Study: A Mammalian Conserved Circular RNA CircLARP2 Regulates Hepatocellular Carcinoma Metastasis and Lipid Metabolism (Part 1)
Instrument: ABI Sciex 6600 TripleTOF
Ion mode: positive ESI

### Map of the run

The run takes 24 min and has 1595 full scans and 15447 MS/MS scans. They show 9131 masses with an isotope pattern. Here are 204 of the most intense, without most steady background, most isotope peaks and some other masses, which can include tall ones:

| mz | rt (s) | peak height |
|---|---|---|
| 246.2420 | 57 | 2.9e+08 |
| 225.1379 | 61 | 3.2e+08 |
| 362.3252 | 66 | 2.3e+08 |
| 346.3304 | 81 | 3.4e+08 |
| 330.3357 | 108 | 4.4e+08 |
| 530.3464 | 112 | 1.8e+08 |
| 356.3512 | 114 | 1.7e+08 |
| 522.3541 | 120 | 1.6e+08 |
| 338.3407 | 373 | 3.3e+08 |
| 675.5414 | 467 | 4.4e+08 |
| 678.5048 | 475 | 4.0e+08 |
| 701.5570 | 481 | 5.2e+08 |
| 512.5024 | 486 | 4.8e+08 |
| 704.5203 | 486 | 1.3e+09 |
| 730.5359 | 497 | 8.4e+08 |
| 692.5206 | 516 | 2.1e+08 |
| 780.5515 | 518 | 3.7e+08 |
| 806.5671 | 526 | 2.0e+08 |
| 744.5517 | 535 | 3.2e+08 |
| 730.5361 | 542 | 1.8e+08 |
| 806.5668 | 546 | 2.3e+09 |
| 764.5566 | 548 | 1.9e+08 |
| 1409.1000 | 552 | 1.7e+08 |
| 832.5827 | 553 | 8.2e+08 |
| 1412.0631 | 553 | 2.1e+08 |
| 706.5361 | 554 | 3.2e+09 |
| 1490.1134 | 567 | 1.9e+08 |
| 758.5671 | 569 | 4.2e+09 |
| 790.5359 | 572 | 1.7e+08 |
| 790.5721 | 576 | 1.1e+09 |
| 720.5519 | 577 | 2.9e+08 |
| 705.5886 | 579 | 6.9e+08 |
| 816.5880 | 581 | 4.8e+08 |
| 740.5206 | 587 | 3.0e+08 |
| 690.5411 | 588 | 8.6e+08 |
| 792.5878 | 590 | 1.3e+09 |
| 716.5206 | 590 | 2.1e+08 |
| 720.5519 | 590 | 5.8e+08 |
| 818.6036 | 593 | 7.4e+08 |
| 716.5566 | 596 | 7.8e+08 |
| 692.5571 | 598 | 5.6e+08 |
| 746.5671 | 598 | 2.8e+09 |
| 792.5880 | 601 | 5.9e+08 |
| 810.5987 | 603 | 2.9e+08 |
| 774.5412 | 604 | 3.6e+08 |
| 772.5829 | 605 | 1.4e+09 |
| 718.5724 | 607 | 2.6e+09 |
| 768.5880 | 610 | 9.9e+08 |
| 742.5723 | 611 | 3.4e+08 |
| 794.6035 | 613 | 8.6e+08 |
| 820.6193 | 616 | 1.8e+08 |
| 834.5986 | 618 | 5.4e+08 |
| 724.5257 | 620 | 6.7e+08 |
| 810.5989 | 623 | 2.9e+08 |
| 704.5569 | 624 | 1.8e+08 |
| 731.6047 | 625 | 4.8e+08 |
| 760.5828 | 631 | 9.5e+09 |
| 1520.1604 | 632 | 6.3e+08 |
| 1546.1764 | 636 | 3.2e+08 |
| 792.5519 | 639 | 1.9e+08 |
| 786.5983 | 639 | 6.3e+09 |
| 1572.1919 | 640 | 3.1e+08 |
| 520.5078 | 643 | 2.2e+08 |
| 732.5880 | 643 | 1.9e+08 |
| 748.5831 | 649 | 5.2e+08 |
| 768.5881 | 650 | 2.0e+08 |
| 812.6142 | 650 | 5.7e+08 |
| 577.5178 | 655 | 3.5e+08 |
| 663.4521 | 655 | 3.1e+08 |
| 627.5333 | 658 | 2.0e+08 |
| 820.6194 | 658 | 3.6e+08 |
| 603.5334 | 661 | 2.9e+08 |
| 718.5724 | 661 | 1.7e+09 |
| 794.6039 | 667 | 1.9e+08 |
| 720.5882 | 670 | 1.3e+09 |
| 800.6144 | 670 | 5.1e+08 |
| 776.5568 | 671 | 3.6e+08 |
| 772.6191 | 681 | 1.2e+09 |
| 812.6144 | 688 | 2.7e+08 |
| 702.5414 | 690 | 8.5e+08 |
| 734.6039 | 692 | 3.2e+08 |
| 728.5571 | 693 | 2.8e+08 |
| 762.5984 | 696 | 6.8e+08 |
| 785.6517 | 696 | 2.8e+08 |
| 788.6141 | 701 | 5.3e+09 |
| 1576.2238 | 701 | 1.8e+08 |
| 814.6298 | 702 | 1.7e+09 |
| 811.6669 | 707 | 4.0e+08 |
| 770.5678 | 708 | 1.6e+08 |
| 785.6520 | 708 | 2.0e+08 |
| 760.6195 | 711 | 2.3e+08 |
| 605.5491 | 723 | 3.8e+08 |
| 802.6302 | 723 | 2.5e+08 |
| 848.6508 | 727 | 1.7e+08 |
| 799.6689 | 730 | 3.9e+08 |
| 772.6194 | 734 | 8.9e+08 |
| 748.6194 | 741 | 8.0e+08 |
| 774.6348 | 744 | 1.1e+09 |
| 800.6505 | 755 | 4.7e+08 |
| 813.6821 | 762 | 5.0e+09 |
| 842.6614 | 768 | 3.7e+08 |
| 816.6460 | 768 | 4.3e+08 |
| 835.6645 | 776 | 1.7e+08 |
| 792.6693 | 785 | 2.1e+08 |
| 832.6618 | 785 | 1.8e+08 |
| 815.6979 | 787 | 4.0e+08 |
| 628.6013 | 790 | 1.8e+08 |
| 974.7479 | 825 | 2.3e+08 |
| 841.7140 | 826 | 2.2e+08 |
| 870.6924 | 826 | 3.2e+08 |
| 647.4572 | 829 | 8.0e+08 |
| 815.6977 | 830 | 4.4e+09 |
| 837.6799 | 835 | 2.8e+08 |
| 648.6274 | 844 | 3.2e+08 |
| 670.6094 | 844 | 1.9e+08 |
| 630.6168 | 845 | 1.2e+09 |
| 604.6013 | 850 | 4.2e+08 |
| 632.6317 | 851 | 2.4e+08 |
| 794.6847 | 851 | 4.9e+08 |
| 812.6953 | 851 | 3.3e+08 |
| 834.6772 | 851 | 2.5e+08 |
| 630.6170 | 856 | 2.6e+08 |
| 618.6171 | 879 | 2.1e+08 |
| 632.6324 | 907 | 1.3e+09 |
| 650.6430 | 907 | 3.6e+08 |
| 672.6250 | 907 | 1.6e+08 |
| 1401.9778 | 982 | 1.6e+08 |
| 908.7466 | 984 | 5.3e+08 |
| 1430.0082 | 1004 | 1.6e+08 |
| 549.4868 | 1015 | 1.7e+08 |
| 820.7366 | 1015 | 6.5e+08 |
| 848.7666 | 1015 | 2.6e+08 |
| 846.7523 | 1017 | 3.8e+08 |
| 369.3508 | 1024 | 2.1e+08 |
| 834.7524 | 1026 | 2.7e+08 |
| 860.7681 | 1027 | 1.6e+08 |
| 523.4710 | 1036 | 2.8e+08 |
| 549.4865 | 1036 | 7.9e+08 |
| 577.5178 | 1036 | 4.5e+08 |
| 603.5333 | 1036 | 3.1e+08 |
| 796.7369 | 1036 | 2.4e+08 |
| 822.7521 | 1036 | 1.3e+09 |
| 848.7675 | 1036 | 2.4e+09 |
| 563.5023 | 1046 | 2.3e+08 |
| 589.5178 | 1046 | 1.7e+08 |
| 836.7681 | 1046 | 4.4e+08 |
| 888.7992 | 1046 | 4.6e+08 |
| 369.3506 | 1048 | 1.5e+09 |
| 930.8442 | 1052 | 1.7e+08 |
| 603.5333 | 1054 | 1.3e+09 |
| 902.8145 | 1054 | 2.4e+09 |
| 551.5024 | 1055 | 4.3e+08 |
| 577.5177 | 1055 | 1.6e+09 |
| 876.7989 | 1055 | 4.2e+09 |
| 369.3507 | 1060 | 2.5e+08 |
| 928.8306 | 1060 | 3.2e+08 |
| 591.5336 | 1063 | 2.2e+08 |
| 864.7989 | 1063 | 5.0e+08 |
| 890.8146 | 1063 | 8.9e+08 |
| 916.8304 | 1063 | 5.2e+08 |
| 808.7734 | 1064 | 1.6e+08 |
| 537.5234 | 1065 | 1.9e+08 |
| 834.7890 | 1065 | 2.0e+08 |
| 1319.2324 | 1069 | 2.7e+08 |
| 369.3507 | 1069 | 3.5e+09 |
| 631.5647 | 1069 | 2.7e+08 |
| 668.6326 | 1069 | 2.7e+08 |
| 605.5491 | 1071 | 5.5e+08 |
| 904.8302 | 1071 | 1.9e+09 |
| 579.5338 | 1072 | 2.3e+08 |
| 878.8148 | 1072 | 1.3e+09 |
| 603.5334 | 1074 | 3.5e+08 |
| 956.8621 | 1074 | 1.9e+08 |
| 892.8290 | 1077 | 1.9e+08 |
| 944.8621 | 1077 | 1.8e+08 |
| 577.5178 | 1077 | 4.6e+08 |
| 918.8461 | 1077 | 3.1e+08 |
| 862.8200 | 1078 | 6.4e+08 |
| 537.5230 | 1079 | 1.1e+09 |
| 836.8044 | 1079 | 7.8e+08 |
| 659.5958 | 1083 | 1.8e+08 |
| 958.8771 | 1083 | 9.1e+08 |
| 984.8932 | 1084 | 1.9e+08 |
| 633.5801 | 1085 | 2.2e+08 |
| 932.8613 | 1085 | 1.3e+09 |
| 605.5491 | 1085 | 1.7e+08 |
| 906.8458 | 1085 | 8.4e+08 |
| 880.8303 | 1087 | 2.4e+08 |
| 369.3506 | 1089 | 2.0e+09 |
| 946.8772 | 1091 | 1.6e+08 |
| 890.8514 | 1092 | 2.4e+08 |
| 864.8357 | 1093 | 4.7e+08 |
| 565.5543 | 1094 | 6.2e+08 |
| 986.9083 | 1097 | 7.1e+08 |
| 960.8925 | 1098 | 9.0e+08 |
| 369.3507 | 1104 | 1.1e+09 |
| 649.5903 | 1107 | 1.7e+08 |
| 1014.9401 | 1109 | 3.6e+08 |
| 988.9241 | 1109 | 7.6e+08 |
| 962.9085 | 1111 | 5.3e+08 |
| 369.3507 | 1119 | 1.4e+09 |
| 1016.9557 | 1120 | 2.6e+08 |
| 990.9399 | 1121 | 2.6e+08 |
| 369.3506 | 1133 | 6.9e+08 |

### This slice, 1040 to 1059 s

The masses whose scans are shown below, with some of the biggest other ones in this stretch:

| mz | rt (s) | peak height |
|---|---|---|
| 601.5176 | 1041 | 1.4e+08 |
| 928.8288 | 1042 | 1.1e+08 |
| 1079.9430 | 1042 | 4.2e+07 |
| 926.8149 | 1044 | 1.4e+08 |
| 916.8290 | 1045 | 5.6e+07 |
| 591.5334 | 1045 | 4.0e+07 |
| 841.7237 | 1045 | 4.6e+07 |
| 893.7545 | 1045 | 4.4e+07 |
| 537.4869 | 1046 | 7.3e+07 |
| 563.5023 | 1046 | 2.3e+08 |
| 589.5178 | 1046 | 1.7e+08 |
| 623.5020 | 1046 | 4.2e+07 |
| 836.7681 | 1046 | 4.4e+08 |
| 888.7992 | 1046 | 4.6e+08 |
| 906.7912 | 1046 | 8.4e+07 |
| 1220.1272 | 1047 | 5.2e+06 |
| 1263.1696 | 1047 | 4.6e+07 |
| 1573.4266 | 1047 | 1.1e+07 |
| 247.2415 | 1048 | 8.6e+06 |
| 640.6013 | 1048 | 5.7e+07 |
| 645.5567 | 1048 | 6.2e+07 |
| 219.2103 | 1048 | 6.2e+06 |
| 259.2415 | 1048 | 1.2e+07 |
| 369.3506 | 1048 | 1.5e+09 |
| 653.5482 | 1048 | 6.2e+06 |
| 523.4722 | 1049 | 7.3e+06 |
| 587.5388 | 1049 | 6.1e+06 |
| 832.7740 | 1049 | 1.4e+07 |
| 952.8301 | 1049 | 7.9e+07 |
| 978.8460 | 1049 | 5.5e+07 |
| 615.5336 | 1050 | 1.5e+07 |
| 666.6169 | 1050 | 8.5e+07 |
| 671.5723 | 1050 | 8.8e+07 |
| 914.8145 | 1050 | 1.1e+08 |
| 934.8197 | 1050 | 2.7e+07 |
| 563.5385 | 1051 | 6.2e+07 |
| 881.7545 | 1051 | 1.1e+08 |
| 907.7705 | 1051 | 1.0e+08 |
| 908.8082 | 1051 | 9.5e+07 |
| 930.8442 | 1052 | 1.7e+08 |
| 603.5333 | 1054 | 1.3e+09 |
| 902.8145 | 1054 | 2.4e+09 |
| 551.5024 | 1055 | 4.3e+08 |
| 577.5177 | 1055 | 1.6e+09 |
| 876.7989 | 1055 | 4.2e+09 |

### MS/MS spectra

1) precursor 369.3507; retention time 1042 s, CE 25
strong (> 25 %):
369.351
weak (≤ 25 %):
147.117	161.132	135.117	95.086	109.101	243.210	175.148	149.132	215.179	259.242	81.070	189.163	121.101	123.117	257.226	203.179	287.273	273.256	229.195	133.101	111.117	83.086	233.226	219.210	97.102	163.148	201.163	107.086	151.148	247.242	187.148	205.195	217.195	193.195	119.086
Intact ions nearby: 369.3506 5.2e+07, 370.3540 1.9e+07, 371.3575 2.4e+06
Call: Composition C27H45+; not identified further. (p = 1.00).
Peaks:
- m/z 369.351 C27H45+ precursor
- m/z 287.273 C21H35+ (loss of C6H10)
- m/z 259.242 C19H31+ (loss of C8H14)
- m/z 257.226 C19H29+ (loss of C8H16)
- m/z 247.242 C18H31+ (loss of C9H14)
- m/z 243.210 C18H27+ (loss of C9H18)
- m/z 233.226 C17H29+ (loss of C10H16)
- m/z 229.195 C17H25+ (loss of C10H20)
- m/z 219.210 C16H27+ (loss of C11H18)
- m/z 217.195 C16H25+ (loss of C11H20)
- m/z 215.179 C16H23+ (loss of C11H22)
- m/z 205.195 C15H25+ (loss of C12H20)
- m/z 203.179 C15H23+ (loss of C12H22)
- m/z 201.163 C15H21+ (loss of C12H24)
- m/z 193.195 C14H25+ (loss of C13H20)
- m/z 189.163 C14H21+ (loss of C13H24)
- m/z 187.148 C14H19+ (loss of C13H26)
- m/z 175.148 C13H19+ (loss of C14H26)
- m/z 163.148 C12H19+
- m/z 161.132 C12H17+
- m/z 151.148 C11H19+
- m/z 149.132 C11H17+
- m/z 147.117 C11H15+
- m/z 135.117 C10H15+
- m/z 133.101 C10H13+
- m/z 123.117 C9H15+
- m/z 121.101 C9H13+
- m/z 119.086 C9H11+
- m/z 111.117 C8H15+
- m/z 109.101 C8H13+
- m/z 107.086 C8H11+
- m/z 97.102 C7H13+
- m/z 95.086 C7H11+
- m/z 83.086 C6H11+
- m/z 81.070 C6H9+

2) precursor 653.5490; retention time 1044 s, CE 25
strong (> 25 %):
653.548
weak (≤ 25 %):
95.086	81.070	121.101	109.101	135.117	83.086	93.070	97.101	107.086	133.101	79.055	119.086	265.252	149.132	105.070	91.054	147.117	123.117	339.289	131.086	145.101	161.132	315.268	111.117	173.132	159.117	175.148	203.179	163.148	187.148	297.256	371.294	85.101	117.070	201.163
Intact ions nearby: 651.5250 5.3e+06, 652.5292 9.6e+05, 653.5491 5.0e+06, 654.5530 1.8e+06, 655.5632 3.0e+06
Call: Composition C43H73O4+; not identified further. (p = 0.91). Likely class: Glycerolipids.
Peaks:
- m/z 653.548 C43H73O4+ precursor
- m/z 371.294 C25H39O2+
- m/z 339.289 C21H39O3+
- m/z 315.268 C22H35O+
- m/z 265.252 C18H33O+
- m/z 203.179 C15H23+
- m/z 201.163 C15H21+
- m/z 187.148 C14H19+
- m/z 175.148 C13H19+
- m/z 173.132 C13H17+
- m/z 163.148 C12H19+
- m/z 161.132 C12H17+
- m/z 159.117 C12H15+
- m/z 149.132 C11H17+
- m/z 147.117 C11H15+
- m/z 145.101 C11H13+
- m/z 135.117 C10H15+
- m/z 133.101 C10H13+
- m/z 131.086 C10H11+
- m/z 123.117 C9H15+
- m/z 121.101 C9H13+
- m/z 119.086 C9H11+
- m/z 117.070 C9H9+
- m/z 111.117 C8H15+
- m/z 109.101 C8H13+
- m/z 107.086 C8H11+
- m/z 105.070 C8H9+
- m/z 97.101 C7H13+
- m/z 95.086 C7H11+
- m/z 93.070 C7H9+
- m/z 91.054 C7H7+
- m/z 85.101 C6H13+
- m/z 83.086 C6H11+
- m/z 81.070 C6H9+
- m/z 79.055 C6H7+

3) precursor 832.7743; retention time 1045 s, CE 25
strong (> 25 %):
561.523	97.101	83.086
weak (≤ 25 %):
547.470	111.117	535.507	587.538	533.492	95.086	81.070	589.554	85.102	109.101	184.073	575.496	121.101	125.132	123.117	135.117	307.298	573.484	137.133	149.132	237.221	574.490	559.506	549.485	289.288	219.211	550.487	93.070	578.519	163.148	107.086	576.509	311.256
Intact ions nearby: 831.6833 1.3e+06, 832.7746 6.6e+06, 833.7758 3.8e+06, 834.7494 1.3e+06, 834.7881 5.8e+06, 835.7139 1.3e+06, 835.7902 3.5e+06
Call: Likely formula C53H98O5 ([M+NH4]+, ion C53H102NO5+). (p = 0.95).
Peaks:
- m/z 589.554 C39H73O3+
- m/z 561.523 C37H69O3+
- m/z 535.507 C35H67O3+
- m/z 533.492 C35H65O3+
- m/z 149.132 C11H17+
- m/z 137.133 C10H17+
- m/z 135.117 C10H15+
- m/z 125.132 C9H17+
- m/z 123.117 C9H15+
- m/z 121.101 C9H13+
- m/z 111.117 C8H15+
- m/z 109.101 C8H13+
- m/z 97.101 C7H13+
- m/z 95.086 C7H11+
- m/z 85.102 C6H13+
- m/z 83.086 C6H11+
- m/z 81.070 C6H9+

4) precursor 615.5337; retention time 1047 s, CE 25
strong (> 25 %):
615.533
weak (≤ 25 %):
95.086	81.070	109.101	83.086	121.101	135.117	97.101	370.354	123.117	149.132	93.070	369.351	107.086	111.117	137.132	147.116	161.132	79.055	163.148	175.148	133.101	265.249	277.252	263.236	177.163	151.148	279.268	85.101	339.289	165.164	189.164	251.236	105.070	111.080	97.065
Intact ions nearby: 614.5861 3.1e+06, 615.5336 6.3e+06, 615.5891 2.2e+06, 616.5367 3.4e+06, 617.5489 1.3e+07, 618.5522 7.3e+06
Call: Composition C40H71O4+; not identified further. (p = 0.92).
Peaks:
- m/z 615.533 C40H71O4+ precursor
- m/z 369.351 C27H45+
- m/z 339.289 C21H39O3+
- m/z 279.268 C19H35O+
- m/z 277.252 C19H33O+
- m/z 189.164 C14H21+
- m/z 177.163 C13H21+
- m/z 175.148 C13H19+
- m/z 165.164 C12H21+
- m/z 163.148 C12H19+
- m/z 161.132 C12H17+
- m/z 151.148 C11H19+
- m/z 149.132 C11H17+
- m/z 147.116 C11H15+
- m/z 137.132 C10H17+
- m/z 135.117 C10H15+
- m/z 133.101 C10H13+
- m/z 123.117 C9H15+
- m/z 121.101 C9H13+
- m/z 111.117 C8H15+
- m/z 111.080 C7H11O+
- m/z 109.101 C8H13+
- m/z 107.086 C8H11+
- m/z 105.070 C8H9+
- m/z 97.101 C7H13+
- m/z 97.065 C6H9O+
- m/z 95.086 C7H11+
- m/z 93.070 C7H9+
- m/z 85.101 C6H13+
- m/z 83.086 C6H11+
- m/z 81.070 C6H9+
- m/z 79.055 C6H7+

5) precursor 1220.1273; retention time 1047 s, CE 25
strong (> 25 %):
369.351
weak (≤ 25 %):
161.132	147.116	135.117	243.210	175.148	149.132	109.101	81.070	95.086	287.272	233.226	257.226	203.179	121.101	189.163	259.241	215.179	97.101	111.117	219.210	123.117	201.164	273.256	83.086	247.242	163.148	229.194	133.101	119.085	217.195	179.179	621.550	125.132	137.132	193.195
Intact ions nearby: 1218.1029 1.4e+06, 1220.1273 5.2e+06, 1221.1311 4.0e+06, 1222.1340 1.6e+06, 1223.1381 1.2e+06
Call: Low-mass fragments fit 161.132 C12H17+, 149.132 C11H17+, 147.116 C11H15+, 135.117 C10H15+, 109.101 C8H13+.

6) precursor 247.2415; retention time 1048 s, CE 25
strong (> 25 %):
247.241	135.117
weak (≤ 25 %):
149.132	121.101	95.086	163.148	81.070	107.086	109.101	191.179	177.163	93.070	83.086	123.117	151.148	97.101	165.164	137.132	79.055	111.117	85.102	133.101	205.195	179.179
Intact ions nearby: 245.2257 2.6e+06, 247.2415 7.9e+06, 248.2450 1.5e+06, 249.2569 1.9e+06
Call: Appears at about the same time as scan 1, whose fragments include this mass, so it may be a piece formed before the scan. Going by this scan only: Composition C18H31+; not identified further. Possibly formed in the source. (p = 1.00).
Peaks:
- m/z 247.241 C18H31+ precursor
- m/z 191.179 C14H23+ (loss of C4H8)
- m/z 177.163 C13H21+ (loss of C5H10)
- m/z 165.164 C12H21+ (loss of C6H10)
- m/z 163.148 C12H19+ (loss of C6H12)
- m/z 151.148 C11H19+ (loss of C7H12)
- m/z 149.132 C11H17+ (loss of C7H14)
- m/z 137.132 C10H17+ (loss of C8H14)
- m/z 135.117 C10H15+ (loss of C8H16)
- m/z 123.117 C9H15+ (loss of C9H16)
- m/z 121.101 C9H13+ (loss of C9H18)
- m/z 109.101 C8H13+ (loss of C10H18)
- m/z 107.086 C8H11+ (loss of C10H20)
- m/z 97.101 C7H13+ (loss of C11H18)
- m/z 95.086 C7H11+ (loss of C11H20)
- m/z 93.070 C7H9+ (loss of C11H22)
- m/z 83.086 C6H11+ (loss of C12H20)
- m/z 81.070 C6H9+ (loss of C12H22)

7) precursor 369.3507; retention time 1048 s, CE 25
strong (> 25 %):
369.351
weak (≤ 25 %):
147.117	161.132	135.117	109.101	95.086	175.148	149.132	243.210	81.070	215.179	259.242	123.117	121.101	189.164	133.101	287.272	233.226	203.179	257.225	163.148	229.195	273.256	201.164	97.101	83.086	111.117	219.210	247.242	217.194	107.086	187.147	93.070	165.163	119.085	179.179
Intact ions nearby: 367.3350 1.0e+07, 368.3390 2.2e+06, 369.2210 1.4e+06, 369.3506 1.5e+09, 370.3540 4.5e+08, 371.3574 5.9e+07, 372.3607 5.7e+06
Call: Composition C27H45+; not identified further. (p = 1.00). Likely class: Steroids and steroid derivatives. Possibly formed in the source.
Peaks:
- m/z 369.351 C27H45+ precursor
- m/z 259.242 C19H31+ (loss of C8H14)
- m/z 247.242 C18H31+ (loss of C9H14)
- m/z 243.210 C18H27+ (loss of C9H18)
- m/z 233.226 C17H29+ (loss of C10H16)
- m/z 229.195 C17H25+ (loss of C10H20)
- m/z 219.210 C16H27+ (loss of C11H18)
- m/z 215.179 C16H23+ (loss of C11H22)
- m/z 203.179 C15H23+ (loss of C12H22)
- m/z 201.164 C15H21+ (loss of C12H24)
- m/z 189.164 C14H21+ (loss of C13H24)
- m/z 179.179 C13H23+ (loss of C14H22)
- m/z 175.148 C13H19+ (loss of C14H26)
- m/z 165.163 C12H21+
- m/z 163.148 C12H19+
- m/z 161.132 C12H17+
- m/z 149.132 C11H17+
- m/z 147.117 C11H15+
- m/z 135.117 C10H15+
- m/z 133.101 C10H13+
- m/z 123.117 C9H15+
- m/z 121.101 C9H13+
- m/z 119.085 C9H11+
- m/z 111.117 C8H15+
- m/z 109.101 C8H13+
- m/z 107.086 C8H11+
- m/z 97.101 C7H13+
- m/z 95.086 C7H11+
- m/z 93.070 C7H9+
- m/z 83.086 C6H11+
- m/z 81.070 C6H9+

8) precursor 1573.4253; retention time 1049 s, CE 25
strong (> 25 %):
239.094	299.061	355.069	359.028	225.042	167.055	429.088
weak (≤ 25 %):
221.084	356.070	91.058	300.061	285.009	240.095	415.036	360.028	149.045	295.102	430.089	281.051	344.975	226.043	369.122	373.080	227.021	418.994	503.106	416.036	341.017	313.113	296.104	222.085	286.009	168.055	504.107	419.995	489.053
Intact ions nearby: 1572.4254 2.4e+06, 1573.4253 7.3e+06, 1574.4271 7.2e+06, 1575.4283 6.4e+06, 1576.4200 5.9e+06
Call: Reads as siloxane background ion. (p = 0.95)

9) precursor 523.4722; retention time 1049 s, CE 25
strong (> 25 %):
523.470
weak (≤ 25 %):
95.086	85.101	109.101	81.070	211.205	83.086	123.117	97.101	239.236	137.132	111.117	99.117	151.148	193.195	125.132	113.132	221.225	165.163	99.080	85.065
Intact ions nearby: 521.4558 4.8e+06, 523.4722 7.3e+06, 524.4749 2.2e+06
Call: Best ion formula, uncertain: C33H63O4+. (p = 0.66).
Peaks:
- m/z 523.470 C33H63O4+ precursor
- m/z 239.236 C16H31O+
- m/z 211.205 C14H27O+
- m/z 193.195 C14H25+
- m/z 151.148 C11H19+
- m/z 137.132 C10H17+
- m/z 125.132 C9H17+
- m/z 123.117 C9H15+
- m/z 113.132 C8H17+
- m/z 111.117 C8H15+
- m/z 109.101 C8H13+
- m/z 99.117 C7H15+
- m/z 97.101 C7H13+
- m/z 95.086 C7H11+
- m/z 85.101 C6H13+
- m/z 83.086 C6H11+
- m/z 81.070 C6H9+

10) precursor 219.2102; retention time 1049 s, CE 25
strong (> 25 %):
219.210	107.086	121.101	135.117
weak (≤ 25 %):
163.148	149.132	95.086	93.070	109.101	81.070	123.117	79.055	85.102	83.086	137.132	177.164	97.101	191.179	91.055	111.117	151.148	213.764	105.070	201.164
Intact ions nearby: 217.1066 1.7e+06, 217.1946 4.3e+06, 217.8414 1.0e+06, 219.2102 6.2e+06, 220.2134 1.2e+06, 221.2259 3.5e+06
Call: Elutes with scan 1, which has this ion among its fragments, so it may be a piece formed before the scan. Going by this scan only: Composition C16H27+; not identified further. (p = 1.00).
Peaks:
- m/z 219.210 C16H27+ precursor
- m/z 163.148 C12H19+ (loss of C4H8)
- m/z 149.132 C11H17+ (loss of C5H10)
- m/z 137.132 C10H17+ (loss of C6H10)
- m/z 135.117 C10H15+ (loss of C6H12)
- m/z 123.117 C9H15+ (loss of C7H12)
- m/z 121.101 C9H13+ (loss of C7H14)
- m/z 109.101 C8H13+ (loss of C8H14)
- m/z 107.086 C8H11+ (loss of C8H16)
- m/z 95.086 C7H11+ (loss of C9H16)
- m/z 93.070 C7H9+ (loss of C9H18)
- m/z 85.102 C6H13+ (loss of C10H14)
- m/z 83.086 C6H11+ (loss of C10H16)
- m/z 81.070 C6H9+ (loss of C10H18)
- m/z 79.055 C6H7+ (loss of C10H20)

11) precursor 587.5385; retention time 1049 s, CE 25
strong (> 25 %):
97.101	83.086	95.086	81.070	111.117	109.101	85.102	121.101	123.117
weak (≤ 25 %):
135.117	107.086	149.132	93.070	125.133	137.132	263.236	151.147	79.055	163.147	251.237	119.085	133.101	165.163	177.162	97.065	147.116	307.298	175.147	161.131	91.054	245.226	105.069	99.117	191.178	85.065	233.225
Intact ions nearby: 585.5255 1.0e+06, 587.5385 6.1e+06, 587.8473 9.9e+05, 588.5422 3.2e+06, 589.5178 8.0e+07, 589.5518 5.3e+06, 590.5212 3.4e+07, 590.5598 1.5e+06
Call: Level 4: C39H71O3+.
Peaks:
- m/z 251.237 C17H31O+
- m/z 245.226 C18H29+
- m/z 163.147 C12H19+
- m/z 151.147 C11H19+
- m/z 149.132 C11H17+
- m/z 137.132 C10H17+
- m/z 135.117 C10H15+
- m/z 133.101 C10H13+
- m/z 125.133 C9H17+
- m/z 123.117 C9H15+
- m/z 121.101 C9H13+
- m/z 119.085 C9H11+
- m/z 111.117 C8H15+
- m/z 109.101 C8H13+
- m/z 107.086 C8H11+
- m/z 105.069 C8H9+
- m/z 99.117 C7H15+
- m/z 97.101 C7H13+
- m/z 97.065 C6H9O+
- m/z 95.086 C7H11+
- m/z 93.070 C7H9+
- m/z 91.054 C7H7+
- m/z 85.102 C6H13+
- m/z 83.086 C6H11+
- m/z 81.070 C6H9+
- m/z 79.055 C6H7+

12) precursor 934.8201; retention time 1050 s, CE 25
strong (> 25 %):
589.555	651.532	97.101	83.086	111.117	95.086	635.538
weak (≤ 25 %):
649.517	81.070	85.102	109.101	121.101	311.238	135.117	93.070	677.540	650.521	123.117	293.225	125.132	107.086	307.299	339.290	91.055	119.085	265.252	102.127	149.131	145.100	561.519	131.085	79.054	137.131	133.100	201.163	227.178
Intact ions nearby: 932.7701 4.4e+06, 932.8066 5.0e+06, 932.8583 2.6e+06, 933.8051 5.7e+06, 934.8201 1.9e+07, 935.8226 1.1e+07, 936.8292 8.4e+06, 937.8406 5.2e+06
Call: Likely formula C61H104O5 ([M+NH4]+, ion C61H108NO5+). (p = 0.98).
Peaks:
- m/z 677.540 C44H71NO4+•
- m/z 589.555 C39H73O3+
- m/z 339.290 C21H39O3+
- m/z 311.238 C22H31O+
- m/z 265.252 C18H33O+
- m/z 135.117 C10H15+
- m/z 133.100 C10H13+
- m/z 131.085 C10H11+
- m/z 125.132 C9H17+
- m/z 123.117 C9H15+
- m/z 121.101 C9H13+
- m/z 119.085 C9H11+
- m/z 111.117 C8H15+
- m/z 109.101 C8H13+
- m/z 107.086 C8H11+
- m/z 97.101 C7H13+
- m/z 95.086 C7H11+
- m/z 93.070 C7H9+
- m/z 91.055 C7H7+
- m/z 85.102 C6H13+
- m/z 83.086 C6H11+
- m/z 81.070 C6H9+
- m/z 79.054 C6H7+

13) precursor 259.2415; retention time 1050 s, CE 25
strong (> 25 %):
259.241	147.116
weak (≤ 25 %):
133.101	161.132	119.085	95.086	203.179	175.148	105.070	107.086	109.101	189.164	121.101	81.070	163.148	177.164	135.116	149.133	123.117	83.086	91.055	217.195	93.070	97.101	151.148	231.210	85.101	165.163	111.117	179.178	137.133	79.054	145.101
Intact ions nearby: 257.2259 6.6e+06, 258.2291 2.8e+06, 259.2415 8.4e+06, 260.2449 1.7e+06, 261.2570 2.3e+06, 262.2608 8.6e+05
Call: Elutes with scan 1, which has this ion among its fragments, so it may be a piece formed before the scan. Going by this scan only: Composition C19H31+; not identified further. (p = 0.95).
Peaks:
- m/z 259.241 C19H31+ precursor
- m/z 231.210 C17H27+ (loss of C2H4)
- m/z 217.195 C16H25+ (loss of C3H6)
- m/z 203.179 C15H23+ (loss of C4H8)
- m/z 189.164 C14H21+ (loss of C5H10)
- m/z 177.164 C13H21+ (loss of C6H10)
- m/z 175.148 C13H19+ (loss of C6H12)
- m/z 163.148 C12H19+ (loss of C7H12)
- m/z 161.132 C12H17+ (loss of C7H14)
- m/z 151.148 C11H19+ (loss of C8H12)
- m/z 149.133 C11H17+ (loss of C8H14)
- m/z 147.116 C11H15+ (loss of C8H16)
- m/z 135.116 C10H15+ (loss of C9H16)
- m/z 133.101 C10H13+ (loss of C9H18)
- m/z 123.117 C9H15+ (loss of C10H16)
- m/z 121.101 C9H13+ (loss of C10H18)
- m/z 119.085 C9H11+ (loss of C10H20)
- m/z 109.101 C8H13+ (loss of C11H18)
- m/z 107.086 C8H11+ (loss of C11H20)
- m/z 105.070 C8H9+ (loss of C11H22)
- m/z 97.101 C7H13+ (loss of C12H18)
- m/z 95.086 C7H11+ (loss of C12H20)
- m/z 93.070 C7H9+ (loss of C12H22)
- m/z 91.055 C7H7+ (loss of C12H24)
- m/z 83.086 C6H11+ (loss of C13H20)
- m/z 81.070 C6H9+ (loss of C13H22)

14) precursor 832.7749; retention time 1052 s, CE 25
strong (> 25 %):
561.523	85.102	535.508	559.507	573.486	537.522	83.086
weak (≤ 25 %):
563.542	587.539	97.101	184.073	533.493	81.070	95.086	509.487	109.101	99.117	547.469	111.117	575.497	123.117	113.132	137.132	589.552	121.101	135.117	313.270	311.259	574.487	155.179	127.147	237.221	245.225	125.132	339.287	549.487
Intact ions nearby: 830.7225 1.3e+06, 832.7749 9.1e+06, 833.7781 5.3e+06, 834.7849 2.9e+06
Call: Likely formula C53H98O5 ([M+NH4]+, ion C53H102NO5+). (p = 0.95). Likely class: Glycerolipids.
Peaks:
- m/z 587.539 C39H71O3+
- m/z 563.542 C37H71O3+
- m/z 561.523 C37H69O3+
- m/z 535.508 C35H67O3+
- m/z 533.493 C35H65O3+
- m/z 311.259 C19H35O3+
- m/z 155.179 C11H23+
- m/z 137.132 C10H17+
- m/z 135.117 C10H15+
- m/z 123.117 C9H15+
- m/z 121.101 C9H13+
- m/z 113.132 C8H17+
- m/z 111.117 C8H15+
- m/z 109.101 C8H13+
- m/z 99.117 C7H15+
- m/z 97.101 C7H13+
- m/z 95.086 C7H11+
- m/z 85.102 C6H13+
- m/z 83.086 C6H11+
- m/z 81.070 C6H9+

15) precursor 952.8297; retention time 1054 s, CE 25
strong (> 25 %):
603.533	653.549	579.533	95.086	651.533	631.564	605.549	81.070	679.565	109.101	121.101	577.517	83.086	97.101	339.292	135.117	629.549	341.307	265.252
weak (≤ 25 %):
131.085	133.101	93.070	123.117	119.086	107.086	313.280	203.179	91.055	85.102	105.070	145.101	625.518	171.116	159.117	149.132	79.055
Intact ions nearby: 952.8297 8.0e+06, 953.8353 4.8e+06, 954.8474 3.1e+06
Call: Composition C61H110NO6+; not identified further. (p = 0.92).
Peaks:
- m/z 679.565 C45H75O4+
- m/z 653.549 C43H73O4+
- m/z 651.533 C43H71O4+
- m/z 629.549 C41H73O4+
- m/z 625.518 C41H69O4+
- m/z 605.549 C39H73O4+
- m/z 603.533 C39H71O4+
- m/z 579.533 C37H71O4+
- m/z 341.307 C24H39N+•
- m/z 339.292 C24H37N+•
- m/z 265.252 C18H33O+
- m/z 203.179 C15H23+
- m/z 171.116 C13H15+
- m/z 159.117 C12H15+
- m/z 149.132 C11H17+
- m/z 145.101 C11H13+
- m/z 135.117 C10H15+
- m/z 133.101 C10H13+
- m/z 131.085 C10H11+
- m/z 123.117 C9H15+
- m/z 121.101 C9H13+
- m/z 119.086 C9H11+
- m/z 109.101 C8H13+
- m/z 107.086 C8H11+
- m/z 105.070 C8H9+
- m/z 97.101 C7H13+
- m/z 95.086 C7H11+
- m/z 93.070 C7H9+
- m/z 91.055 C7H7+
- m/z 85.102 C6H13+
- m/z 83.086 C6H11+
- m/z 81.070 C6H9+
- m/z 79.055 C6H7+

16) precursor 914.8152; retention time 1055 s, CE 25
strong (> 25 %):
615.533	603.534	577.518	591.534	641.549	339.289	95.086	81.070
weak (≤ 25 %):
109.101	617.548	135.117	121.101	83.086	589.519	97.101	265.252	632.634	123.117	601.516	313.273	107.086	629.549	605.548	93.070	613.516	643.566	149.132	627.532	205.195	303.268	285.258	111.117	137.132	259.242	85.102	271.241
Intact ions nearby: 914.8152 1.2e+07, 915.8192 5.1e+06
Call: Level 3: TG 55:4 | C58H104O6 | [M+NH4]+.
Peaks:
- m/z 643.566 C42H75O4+
- m/z 641.549 C42H73O4+
- m/z 632.634 C42H82NO2+
- m/z 629.549 C41H73O4+
- m/z 615.533 C40H71O4+
- m/z 603.534 C39H71O4+
- m/z 591.534 C38H71O4+
- m/z 589.519 C38H69O4+
- m/z 577.518 C37H69O4+
- m/z 339.289 C21H39O3+
- m/z 313.273 C19H37O3+
- m/z 303.268 C21H35O+
- m/z 285.258 C21H33+
- m/z 259.242 C19H31+
- m/z 205.195 C15H25+
- m/z 149.132 C11H17+
- m/z 137.132 C10H17+
- m/z 135.117 C10H15+
- m/z 123.117 C9H15+
- m/z 121.101 C9H13+
- m/z 111.117 C8H15+
- m/z 109.101 C8H13+
- m/z 107.086 C8H11+
- m/z 97.101 C7H13+
- m/z 95.086 C7H11+
- m/z 93.070 C7H9+
- m/z 85.102 C6H13+
- m/z 83.086 C6H11+
- m/z 81.070 C6H9+

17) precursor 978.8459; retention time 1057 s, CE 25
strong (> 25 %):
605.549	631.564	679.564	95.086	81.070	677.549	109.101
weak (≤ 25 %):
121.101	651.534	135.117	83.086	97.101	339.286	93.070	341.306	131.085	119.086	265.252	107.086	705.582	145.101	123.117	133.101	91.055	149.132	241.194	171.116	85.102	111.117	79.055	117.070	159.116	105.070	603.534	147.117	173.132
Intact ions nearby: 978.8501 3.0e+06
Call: Best ion formula, uncertain: C63H112NO6+.
Peaks:
- m/z 705.582 C47H77O4+
- m/z 679.564 C45H75O4+
- m/z 677.549 C45H73O4+
- m/z 651.534 C43H71O4+
- m/z 631.564 C41H75O4+
- m/z 605.549 C39H73O4+
- m/z 603.534 C39H71O4+
- m/z 341.306 C21H41O3+
- m/z 265.252 C18H33O+
- m/z 241.194 C18H25+
- m/z 173.132 C13H17+
- m/z 171.116 C13H15+
- m/z 159.116 C12H15+
- m/z 149.132 C11H17+
- m/z 147.117 C11H15+
- m/z 145.101 C11H13+
- m/z 135.117 C10H15+
- m/z 133.101 C10H13+
- m/z 131.085 C10H11+
- m/z 123.117 C9H15+
- m/z 121.101 C9H13+
- m/z 119.086 C9H11+
- m/z 117.070 C9H9+
- m/z 111.117 C8H15+
- m/z 109.101 C8H13+
- m/z 107.086 C8H11+
- m/z 105.070 C8H9+
- m/z 97.101 C7H13+
- m/z 95.086 C7H11+
- m/z 93.070 C7H9+
- m/z 91.055 C7H7+
- m/z 85.102 C6H13+
- m/z 83.086 C6H11+
- m/z 81.070 C6H9+
- m/z 79.055 C6H7+

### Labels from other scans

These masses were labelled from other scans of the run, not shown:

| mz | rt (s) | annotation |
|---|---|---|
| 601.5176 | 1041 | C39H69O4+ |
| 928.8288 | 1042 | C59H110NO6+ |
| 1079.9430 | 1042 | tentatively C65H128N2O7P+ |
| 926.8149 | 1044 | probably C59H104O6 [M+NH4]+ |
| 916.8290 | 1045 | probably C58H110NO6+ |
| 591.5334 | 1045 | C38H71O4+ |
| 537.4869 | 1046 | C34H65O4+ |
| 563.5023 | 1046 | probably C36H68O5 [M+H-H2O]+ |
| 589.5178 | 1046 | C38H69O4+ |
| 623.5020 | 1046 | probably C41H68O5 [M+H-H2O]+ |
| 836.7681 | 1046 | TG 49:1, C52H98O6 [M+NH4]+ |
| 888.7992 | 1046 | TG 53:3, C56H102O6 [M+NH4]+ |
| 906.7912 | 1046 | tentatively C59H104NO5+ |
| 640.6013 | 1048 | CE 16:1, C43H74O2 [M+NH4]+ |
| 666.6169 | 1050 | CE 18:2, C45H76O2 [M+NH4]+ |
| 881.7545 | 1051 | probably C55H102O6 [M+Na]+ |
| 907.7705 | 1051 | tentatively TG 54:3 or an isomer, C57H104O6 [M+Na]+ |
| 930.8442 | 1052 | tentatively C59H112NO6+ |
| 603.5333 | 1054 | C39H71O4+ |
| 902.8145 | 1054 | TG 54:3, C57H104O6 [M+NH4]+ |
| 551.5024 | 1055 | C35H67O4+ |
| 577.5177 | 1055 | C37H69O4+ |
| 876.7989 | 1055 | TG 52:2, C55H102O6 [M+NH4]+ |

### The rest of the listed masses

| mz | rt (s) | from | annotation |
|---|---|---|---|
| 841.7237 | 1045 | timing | probably [M+Na]+ of the molecule that gives 836.7681 (TG 49:1) |
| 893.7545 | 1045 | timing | probably [M+Na]+ of the molecule that gives 888.7992 (TG 53:3) |
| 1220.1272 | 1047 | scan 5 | unknown |
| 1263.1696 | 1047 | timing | probably [2M+NH4]+ of the molecule that gives 640.6013 (CE 16:1) |
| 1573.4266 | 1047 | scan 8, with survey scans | probably an isotope peak of 1572.4248 |
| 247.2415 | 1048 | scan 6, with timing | C18H31+, probably an in-source fragment of the molecule that gives 369.3506 (C27H45+) |
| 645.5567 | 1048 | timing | probably [M+Na]+ of the molecule that gives 640.6013 (CE 16:1) |
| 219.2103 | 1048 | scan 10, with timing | C16H27+, probably an in-source fragment of the molecule that gives 369.3506 (C27H45+) |
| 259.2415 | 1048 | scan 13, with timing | C19H31+, probably an in-source fragment of the molecule that gives 369.3506 (C27H45+) |
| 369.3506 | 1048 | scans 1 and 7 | C27H45+ |
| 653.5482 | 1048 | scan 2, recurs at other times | C43H73O4+ (perhaps background, or a peak's tail) |
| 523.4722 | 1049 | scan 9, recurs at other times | tentatively C33H63O4+ (perhaps background, or a peak's tail) |
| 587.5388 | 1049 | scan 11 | C39H71O3+ |
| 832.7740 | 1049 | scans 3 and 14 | probably C53H98O5 [M+NH4]+ |
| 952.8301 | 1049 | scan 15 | C61H110NO6+ |
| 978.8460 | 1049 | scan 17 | tentatively C63H112NO6+ |
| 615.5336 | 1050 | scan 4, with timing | C40H71O4+, probably an in-source fragment of the molecule that gives 914.8145 (TG 55:4) |
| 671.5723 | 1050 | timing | probably [M+Na]+ of the molecule that gives 666.6169 (CE 18:2) |
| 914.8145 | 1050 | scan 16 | TG 55:4, C58H104O6 [M+NH4]+ |
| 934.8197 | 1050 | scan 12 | probably C61H104O5 [M+NH4]+ |
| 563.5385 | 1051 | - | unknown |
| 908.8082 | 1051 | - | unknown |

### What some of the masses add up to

- At 1046 s, 2 masses probably come from one molecule, TG 53:3 (C56H102O6): 888.7992 [M+NH4]+ and 893.7545 [M+Na]+.
- At 1046 s, 2 masses probably come from one molecule, TG 49:1 (C52H98O6): 836.7681 [M+NH4]+ and 841.7237 [M+Na]+.
- At 1048 s, 3 masses probably come from one molecule, CE 16:1 (C43H74O2): 640.6013 [M+NH4]+, 645.5567 [M+Na]+ and 1263.1696 [2M+NH4]+.
- At 1050 s, 2 masses probably come from one molecule, TG 55:4 (C58H104O6): 914.8145 [M+NH4]+ and 615.5336 fragment.
- At 1050 s, 2 masses probably come from one molecule, CE 18:2 (C45H76O2): 666.6169 [M+NH4]+ and 671.5723 [M+Na]+.